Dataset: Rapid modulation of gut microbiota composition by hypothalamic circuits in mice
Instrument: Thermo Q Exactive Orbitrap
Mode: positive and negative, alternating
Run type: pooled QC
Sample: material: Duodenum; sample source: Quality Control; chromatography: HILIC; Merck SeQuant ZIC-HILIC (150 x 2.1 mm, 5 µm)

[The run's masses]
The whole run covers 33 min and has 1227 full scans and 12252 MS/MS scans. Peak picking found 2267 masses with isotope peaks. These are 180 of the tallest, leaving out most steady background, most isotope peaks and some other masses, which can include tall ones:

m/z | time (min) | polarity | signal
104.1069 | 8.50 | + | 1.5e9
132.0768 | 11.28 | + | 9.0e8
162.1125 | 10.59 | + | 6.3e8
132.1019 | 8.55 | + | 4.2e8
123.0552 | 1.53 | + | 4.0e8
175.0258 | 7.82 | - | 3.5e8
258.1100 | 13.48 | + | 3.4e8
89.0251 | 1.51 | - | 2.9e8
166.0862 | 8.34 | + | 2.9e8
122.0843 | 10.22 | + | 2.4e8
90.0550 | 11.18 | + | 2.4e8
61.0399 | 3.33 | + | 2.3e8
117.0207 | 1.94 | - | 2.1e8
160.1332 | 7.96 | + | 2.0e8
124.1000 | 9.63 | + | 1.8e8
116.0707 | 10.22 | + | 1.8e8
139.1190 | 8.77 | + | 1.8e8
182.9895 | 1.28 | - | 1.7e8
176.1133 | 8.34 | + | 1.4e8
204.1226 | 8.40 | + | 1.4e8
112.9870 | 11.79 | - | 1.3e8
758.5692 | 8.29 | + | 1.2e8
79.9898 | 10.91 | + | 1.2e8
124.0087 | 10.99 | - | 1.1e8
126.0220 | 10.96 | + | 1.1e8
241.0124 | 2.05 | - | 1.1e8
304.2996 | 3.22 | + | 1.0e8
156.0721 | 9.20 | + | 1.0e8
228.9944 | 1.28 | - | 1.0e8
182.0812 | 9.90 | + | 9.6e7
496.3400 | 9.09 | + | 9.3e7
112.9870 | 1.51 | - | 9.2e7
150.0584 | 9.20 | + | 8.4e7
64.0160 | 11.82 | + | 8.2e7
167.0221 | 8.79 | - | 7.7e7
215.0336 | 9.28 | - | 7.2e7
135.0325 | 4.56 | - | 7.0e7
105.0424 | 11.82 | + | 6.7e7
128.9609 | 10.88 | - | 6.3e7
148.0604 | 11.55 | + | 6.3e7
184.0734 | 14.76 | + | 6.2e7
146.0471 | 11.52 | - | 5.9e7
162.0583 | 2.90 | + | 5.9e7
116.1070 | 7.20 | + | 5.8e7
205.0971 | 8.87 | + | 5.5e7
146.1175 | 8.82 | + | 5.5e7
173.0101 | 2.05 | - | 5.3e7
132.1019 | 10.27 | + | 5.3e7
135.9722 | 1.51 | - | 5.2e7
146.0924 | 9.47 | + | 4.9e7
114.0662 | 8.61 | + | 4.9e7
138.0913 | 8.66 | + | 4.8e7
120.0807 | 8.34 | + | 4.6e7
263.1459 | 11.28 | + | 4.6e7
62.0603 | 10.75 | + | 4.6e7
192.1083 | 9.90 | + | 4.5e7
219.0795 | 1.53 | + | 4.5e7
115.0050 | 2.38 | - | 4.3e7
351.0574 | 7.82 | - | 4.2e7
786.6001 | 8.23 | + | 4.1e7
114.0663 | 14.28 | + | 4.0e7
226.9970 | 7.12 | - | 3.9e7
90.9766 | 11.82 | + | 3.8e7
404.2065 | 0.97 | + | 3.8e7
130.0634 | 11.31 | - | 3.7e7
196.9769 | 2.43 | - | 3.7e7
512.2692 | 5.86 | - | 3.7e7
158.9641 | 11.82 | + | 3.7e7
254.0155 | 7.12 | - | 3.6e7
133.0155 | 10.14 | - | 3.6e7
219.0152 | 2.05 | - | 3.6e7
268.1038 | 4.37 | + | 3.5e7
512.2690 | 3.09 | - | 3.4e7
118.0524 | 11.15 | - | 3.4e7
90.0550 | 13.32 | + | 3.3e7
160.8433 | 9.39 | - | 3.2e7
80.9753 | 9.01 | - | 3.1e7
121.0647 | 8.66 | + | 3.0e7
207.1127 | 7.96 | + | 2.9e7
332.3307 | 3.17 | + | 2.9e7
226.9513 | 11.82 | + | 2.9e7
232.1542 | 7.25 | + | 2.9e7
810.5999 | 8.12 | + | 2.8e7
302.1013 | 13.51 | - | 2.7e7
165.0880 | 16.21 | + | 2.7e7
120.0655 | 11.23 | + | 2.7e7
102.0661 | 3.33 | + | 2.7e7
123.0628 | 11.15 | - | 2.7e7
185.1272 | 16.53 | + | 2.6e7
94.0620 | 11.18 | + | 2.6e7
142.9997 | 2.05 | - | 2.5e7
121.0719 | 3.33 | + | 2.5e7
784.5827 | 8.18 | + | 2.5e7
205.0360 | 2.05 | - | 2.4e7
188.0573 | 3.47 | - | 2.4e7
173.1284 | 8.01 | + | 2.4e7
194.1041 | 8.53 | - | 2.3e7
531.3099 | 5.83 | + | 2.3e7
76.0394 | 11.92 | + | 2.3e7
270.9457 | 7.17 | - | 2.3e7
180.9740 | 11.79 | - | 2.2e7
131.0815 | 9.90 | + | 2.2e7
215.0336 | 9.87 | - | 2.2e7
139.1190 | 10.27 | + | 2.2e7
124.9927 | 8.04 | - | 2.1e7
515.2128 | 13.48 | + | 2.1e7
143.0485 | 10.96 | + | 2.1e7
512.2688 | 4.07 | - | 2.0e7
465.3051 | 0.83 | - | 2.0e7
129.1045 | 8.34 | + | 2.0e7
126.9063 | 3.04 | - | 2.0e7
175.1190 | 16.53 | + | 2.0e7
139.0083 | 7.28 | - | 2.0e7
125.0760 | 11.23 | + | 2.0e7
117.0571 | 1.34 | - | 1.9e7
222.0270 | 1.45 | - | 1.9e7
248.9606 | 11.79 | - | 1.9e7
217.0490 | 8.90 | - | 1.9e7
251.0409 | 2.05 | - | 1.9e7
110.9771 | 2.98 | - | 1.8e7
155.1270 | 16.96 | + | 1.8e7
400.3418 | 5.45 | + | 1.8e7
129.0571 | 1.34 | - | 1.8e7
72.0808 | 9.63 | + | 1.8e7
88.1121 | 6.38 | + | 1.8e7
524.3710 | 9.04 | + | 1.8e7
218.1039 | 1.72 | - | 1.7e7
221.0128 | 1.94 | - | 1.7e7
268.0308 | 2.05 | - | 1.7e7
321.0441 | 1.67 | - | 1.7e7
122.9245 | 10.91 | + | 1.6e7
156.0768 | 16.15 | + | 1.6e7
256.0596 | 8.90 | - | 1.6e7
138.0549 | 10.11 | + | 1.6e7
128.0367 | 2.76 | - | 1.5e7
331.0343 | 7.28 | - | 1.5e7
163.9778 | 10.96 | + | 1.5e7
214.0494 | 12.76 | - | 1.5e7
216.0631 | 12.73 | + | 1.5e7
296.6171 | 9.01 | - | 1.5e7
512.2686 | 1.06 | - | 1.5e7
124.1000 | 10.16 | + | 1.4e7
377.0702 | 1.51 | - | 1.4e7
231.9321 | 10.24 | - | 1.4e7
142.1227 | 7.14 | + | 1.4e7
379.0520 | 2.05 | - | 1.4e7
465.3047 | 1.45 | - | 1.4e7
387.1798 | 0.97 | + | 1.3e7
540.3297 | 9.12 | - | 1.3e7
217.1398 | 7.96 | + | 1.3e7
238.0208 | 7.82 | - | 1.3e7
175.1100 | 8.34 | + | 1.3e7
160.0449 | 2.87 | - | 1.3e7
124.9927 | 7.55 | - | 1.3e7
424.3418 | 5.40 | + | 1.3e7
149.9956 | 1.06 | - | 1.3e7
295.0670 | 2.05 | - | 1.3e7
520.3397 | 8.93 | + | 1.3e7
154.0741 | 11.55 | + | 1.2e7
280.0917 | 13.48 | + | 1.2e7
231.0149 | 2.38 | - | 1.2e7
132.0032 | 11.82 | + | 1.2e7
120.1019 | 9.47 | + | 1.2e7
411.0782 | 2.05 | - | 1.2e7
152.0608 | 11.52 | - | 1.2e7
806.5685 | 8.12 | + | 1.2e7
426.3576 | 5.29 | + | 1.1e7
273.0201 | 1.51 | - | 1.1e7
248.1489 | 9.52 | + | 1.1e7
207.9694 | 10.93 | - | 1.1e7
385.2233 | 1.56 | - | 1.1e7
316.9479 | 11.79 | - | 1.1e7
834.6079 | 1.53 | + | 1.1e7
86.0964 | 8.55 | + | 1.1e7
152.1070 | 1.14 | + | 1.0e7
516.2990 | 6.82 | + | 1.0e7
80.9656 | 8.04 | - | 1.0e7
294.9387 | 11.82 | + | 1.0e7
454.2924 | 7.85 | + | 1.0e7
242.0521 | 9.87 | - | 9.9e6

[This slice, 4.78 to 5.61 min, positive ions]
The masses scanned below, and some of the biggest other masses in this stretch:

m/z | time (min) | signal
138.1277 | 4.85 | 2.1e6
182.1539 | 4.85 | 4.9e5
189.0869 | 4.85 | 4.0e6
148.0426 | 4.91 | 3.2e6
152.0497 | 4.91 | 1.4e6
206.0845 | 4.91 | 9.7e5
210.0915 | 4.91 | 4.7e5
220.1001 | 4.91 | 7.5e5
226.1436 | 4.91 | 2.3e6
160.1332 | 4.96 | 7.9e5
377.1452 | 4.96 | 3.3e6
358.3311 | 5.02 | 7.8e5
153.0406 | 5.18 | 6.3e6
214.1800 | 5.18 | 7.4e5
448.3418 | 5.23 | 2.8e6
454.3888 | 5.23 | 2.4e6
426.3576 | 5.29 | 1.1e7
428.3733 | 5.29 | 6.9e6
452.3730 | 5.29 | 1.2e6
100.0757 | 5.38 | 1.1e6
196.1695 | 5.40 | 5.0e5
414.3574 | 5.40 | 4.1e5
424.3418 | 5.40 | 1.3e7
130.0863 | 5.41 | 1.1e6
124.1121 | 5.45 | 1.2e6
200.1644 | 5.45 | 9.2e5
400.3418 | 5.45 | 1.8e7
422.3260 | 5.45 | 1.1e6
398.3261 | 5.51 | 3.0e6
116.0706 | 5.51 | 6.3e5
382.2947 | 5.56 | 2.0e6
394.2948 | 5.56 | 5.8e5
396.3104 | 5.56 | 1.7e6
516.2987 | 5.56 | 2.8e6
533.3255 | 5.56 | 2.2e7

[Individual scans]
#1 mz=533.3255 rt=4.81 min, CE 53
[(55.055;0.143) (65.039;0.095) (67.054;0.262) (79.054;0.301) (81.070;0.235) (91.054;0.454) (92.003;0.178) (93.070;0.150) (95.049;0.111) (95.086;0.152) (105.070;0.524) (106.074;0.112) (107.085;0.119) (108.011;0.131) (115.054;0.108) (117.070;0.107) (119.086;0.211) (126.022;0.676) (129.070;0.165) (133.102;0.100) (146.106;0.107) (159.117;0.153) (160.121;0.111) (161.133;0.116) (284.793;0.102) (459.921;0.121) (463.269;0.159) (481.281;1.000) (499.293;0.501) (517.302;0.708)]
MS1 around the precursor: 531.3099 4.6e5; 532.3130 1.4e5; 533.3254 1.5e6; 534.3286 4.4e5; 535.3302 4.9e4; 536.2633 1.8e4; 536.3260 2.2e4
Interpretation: Best ion formula, uncertain: C26H49N2O7S+.
Assigned peaks: 161.133 = C12H17+ | 159.117 = C12H15+ | 133.102 = C10H13+ | 129.070 = C10H9+ | 126.022 = C2H8NO3S+ | 119.086 = C9H11+ | 117.070 = C9H9+ | 115.054 = C9H7+ | 108.011 = C2H6NO2S+ | 107.085 = C8H11+ | 105.070 = C8H9+ | 95.086 = C7H11+ | 95.049 = C6H7O+ | 93.070 = C7H9+ | 91.054 = C7H7+ | 81.070 = C6H9+ | 79.054 = C6H7+ | 67.054 = C5H7+ | 65.039 = C5H5+ | 55.055 = C4H7+

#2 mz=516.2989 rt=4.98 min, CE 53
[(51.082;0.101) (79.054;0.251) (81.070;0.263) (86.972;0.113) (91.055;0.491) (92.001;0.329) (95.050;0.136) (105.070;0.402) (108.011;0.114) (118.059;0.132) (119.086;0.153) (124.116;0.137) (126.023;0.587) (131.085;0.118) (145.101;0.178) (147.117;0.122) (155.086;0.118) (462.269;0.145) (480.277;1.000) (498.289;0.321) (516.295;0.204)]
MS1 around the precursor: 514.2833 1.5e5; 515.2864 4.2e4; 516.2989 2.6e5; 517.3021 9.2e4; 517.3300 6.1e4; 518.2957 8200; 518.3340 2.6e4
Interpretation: Best ion formula, uncertain: C26H46NO7S+.
Assigned peaks: 516.295 = precursor | 498.289 = C26H44NO6S+ | 480.277 = C26H42NO5S+ | 462.269 = C26H40NO4S+ | 155.086 = C12H11+ | 147.117 = C11H15+ | 145.101 = C11H13+ | 131.085 = C10H11+ | 126.023 = C2H8NO3S+ | 119.086 = C9H11+ | 108.011 = C2H6NO2S+ | 105.070 = C8H9+ | 95.050 = C6H7O+ | 91.055 = C7H7+ | 81.070 = C6H9+ | 79.054 = C6H7+

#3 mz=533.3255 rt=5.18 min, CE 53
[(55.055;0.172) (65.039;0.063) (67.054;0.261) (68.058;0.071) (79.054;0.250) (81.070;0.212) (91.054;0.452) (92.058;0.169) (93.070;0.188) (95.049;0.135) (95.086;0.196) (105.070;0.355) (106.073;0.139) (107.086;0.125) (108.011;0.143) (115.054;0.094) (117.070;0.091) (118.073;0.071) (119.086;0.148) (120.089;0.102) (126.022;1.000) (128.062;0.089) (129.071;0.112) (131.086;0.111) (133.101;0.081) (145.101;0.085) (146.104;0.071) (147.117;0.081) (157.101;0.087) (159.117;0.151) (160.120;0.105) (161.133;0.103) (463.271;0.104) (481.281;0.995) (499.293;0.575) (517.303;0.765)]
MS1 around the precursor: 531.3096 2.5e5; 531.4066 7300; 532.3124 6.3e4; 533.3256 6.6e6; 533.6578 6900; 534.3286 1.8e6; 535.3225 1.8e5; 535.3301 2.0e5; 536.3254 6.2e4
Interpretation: Likely formula C26H45NO7S ([M+NH4]+, ion C26H49N2O7S+).
Assigned peaks: 161.133 = C12H17+ | 159.117 = C12H15+ | 157.101 = C12H13+ | 147.117 = C11H15+ | 145.101 = C11H13+ | 133.101 = C10H13+ | 131.086 = C10H11+ | 126.022 = C2H8NO3S+ | 119.086 = C9H11+ | 117.070 = C9H9+ | 115.054 = C9H7+ | 108.011 = C2H6NO2S+ | 107.086 = C8H11+ | 105.070 = C8H9+ | 95.086 = C7H11+ | 95.049 = C6H7O+ | 93.070 = C7H9+ | 91.054 = C7H7+ | 81.070 = C6H9+ | 79.054 = C6H7+ | 67.054 = C5H7+ | 65.039 = C5H5+ | 55.055 = C4H7+
Possible structures for C26H45NO7S [M+NH4]+ (probability): taurohyocholic acid, CC(CCC(=O)NCCS(=O)(=O)O)C1CCC2C3C(O)C(O)C4CC(O)CCC4(C)C3CCC12C: 0.08 | Taurocholic acid, CC(CCC(=O)NCCS(=O)(=O)O)C1CCC2C3C(O)CC4CC(O)CCC4(C)C3CC(O)C12C: 0.05 | not listed: 0.87

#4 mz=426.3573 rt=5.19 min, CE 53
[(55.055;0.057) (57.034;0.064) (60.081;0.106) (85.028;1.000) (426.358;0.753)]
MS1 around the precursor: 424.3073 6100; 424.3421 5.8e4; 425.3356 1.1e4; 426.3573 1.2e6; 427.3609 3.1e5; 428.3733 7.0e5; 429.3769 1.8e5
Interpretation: Ion formula C25H48NO4+; adduct and structure open. Class: Fatty Acyls.
Assigned peaks: 426.358 = precursor | 85.028 = C4H5O2+ | 60.081 = C3H10N+ | 57.034 = C3H5O+ | 55.055 = C4H7+

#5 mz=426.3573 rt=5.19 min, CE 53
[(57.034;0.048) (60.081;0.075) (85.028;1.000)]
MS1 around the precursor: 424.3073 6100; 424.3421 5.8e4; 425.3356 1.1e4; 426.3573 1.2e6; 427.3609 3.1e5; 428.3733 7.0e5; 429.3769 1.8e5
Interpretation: Ion formula C25H48NO4+; adduct and structure open. Class: Fatty Acyls.
Assigned peaks: 85.028 = C4H5O2+ | 60.081 = C3H10N+ | 57.034 = C3H5O+

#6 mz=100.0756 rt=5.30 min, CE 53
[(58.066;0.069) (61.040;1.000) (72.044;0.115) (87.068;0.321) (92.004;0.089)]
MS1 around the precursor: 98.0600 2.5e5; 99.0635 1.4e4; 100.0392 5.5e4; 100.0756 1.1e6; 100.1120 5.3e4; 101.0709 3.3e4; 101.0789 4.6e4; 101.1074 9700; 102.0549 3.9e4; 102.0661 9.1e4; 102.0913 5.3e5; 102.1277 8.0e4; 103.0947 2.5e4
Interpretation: Ion formula C5H10NO+; adduct and structure open. Much of the strong signal is not assigned to this ion.

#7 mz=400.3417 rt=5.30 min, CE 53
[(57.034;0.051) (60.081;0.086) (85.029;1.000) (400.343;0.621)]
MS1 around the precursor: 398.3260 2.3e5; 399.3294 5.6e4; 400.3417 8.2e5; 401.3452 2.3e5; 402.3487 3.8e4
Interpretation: Ion formula C23H46NO4+; adduct and structure open. Class: Fatty Acyls.
Assigned peaks: 400.343 = precursor | 85.029 = C4H5O2+ | 60.081 = C3H10N+ | 57.034 = C3H5O+

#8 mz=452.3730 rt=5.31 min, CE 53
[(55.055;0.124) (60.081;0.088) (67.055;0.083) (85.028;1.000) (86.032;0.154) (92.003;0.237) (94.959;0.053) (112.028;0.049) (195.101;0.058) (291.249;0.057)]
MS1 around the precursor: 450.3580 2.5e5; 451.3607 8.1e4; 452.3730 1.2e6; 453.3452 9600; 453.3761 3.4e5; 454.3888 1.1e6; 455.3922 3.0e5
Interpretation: Ion formula C27H50NO4+; adduct and structure open. Class: Fatty Acyls.
Assigned peaks: 85.028 = C4H5O2+ | 67.055 = C5H7+ | 60.081 = C3H10N+ | 55.055 = C4H7+

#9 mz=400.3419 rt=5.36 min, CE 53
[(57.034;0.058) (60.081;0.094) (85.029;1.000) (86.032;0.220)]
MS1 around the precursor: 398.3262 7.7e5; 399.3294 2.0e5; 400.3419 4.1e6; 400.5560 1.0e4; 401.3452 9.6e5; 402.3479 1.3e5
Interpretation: Ion formula C23H46NO4+; adduct and structure open. Class: Fatty Acyls.
Assigned peaks: 85.029 = C4H5O2+ | 60.081 = C3H10N+ | 57.034 = C3H5O+

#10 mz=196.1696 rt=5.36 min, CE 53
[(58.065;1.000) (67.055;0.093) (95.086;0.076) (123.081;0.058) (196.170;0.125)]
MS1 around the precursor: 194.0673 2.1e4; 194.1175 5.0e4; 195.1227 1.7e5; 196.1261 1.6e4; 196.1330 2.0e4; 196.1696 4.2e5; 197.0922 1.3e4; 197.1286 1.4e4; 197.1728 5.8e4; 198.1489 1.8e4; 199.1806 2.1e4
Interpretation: Ion formula C12H22NO+; adduct and structure open.
Assigned peaks: 196.170 = precursor | 123.081 = C8H11O+ | 95.086 = C7H11+ | 67.055 = C5H7+ | 58.065 = C3H8N+

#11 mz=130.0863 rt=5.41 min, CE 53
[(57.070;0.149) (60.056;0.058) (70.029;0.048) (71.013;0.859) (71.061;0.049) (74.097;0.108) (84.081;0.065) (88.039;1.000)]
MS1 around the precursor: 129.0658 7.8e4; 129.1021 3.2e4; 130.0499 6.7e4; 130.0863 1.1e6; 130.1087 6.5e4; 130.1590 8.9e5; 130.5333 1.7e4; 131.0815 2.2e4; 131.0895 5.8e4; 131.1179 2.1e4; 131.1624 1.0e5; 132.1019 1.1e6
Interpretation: Likely formula C6H11NO2 ([M+H]+, ion C6H12NO2+).
Assigned peaks: 88.039 = C3H6NO2+ | 84.081 = C5H10N+ | 74.097 = C4H12N+ | 71.013 = C3H3O2+ | 70.029 = C3H4NO+ | 57.070 = C4H9+
Possible structures for C6H11NO2 [M+H]+ (probability): CC(C)NC(=O)C=CO (in silico): 0.09 | 3-propoxyprop-2-enamide, CCCOC=CC(N)=O: 0.03 | 3-hydroxy-N-propylprop-2-enamide, CCCNC(=O)C=CO: 0.03 | not listed: 0.85

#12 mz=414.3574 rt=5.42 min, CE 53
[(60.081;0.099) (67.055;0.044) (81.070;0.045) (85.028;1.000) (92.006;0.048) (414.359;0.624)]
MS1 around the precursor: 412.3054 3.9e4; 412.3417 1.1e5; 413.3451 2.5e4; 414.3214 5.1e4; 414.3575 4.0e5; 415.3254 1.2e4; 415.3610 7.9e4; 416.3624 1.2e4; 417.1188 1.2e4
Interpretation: Ion formula C24H48NO4+; adduct and structure open. Class: Fatty Acyls.
Assigned peaks: 414.359 = precursor | 85.028 = C4H5O2+ | 81.070 = C6H9+ | 67.055 = C5H7+ | 60.081 = C3H10N+

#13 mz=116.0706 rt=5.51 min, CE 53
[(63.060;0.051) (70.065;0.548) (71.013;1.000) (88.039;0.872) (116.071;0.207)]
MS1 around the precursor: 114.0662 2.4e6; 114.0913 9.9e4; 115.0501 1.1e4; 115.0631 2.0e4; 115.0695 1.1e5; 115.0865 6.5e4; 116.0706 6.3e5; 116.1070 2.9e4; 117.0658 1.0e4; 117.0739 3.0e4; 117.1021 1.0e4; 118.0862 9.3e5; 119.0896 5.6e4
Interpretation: Likely formula C5H9NO2 ([M+H]+, ion C5H10NO2+).
Assigned peaks: 116.071 = precursor | 88.039 = C3H6NO2+ | 71.013 = C3H3O2+ | 70.065 = C4H8N+

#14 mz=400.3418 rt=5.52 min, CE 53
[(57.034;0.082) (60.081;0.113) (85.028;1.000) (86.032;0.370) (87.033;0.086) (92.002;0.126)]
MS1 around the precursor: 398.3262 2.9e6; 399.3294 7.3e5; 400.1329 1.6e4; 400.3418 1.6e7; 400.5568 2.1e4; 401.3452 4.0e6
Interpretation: Ion formula C23H46NO4+; adduct and structure open. Class: Fatty Acyls. This scan alone may not settle the call.
Assigned peaks: 85.028 = C4H5O2+ | 60.081 = C3H10N+ | 57.034 = C3H5O+

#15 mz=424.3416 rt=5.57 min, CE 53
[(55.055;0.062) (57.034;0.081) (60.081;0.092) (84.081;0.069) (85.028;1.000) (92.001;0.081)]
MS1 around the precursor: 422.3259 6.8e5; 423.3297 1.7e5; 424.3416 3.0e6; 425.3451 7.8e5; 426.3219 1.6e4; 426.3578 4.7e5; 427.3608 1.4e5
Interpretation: Ion formula C25H46NO4+; adduct and structure open. Class: Fatty Acyls.
Assigned peaks: 85.028 = C4H5O2+ | 84.081 = C5H10N+ | 60.081 = C3H10N+ | 57.034 = C3H5O+ | 55.055 = C4H7+

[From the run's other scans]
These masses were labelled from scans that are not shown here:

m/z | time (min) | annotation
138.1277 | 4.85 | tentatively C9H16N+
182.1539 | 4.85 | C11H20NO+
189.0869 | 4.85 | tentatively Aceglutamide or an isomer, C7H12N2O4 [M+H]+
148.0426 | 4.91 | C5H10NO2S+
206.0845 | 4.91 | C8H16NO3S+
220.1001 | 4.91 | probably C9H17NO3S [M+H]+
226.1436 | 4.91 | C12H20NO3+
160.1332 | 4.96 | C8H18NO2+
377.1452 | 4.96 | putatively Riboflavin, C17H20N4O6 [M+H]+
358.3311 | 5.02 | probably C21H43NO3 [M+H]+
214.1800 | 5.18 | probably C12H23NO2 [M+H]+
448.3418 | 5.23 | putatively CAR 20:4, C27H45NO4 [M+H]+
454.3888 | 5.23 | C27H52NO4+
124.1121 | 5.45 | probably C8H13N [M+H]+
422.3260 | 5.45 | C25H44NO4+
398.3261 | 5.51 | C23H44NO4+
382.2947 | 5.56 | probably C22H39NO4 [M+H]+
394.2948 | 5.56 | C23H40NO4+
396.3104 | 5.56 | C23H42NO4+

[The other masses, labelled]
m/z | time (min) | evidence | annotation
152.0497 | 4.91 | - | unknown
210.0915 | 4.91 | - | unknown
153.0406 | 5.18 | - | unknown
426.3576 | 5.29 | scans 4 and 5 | C25H48NO4+
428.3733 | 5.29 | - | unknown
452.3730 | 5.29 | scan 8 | C27H50NO4+
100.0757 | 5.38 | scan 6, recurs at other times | probably C5H10NO+ (the spectrum may be mixed) (perhaps background, or a peak's tail)
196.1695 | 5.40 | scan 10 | C12H22NO+
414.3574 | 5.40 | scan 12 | C24H48NO4+
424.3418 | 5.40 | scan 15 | C25H46NO4+
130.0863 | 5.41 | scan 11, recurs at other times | probably C6H11NO2 [M+H]+ (perhaps background, or a peak's tail)
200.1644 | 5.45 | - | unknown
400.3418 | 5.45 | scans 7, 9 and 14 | C23H46NO4+
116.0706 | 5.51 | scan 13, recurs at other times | probably C5H9NO2 [M+H]+ (perhaps background, or a peak's tail)
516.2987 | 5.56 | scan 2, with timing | probably [M+H]+ of the molecule that gives 533.3255 (C26H45NO7S)
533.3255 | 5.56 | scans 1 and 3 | probably C26H45NO7S [M+NH4]+

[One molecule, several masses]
- At 5.56 min, 2 masses probably come from one molecule, C26H45NO7S: 533.3255 [M+NH4]+ and 516.2987 [M+H]+.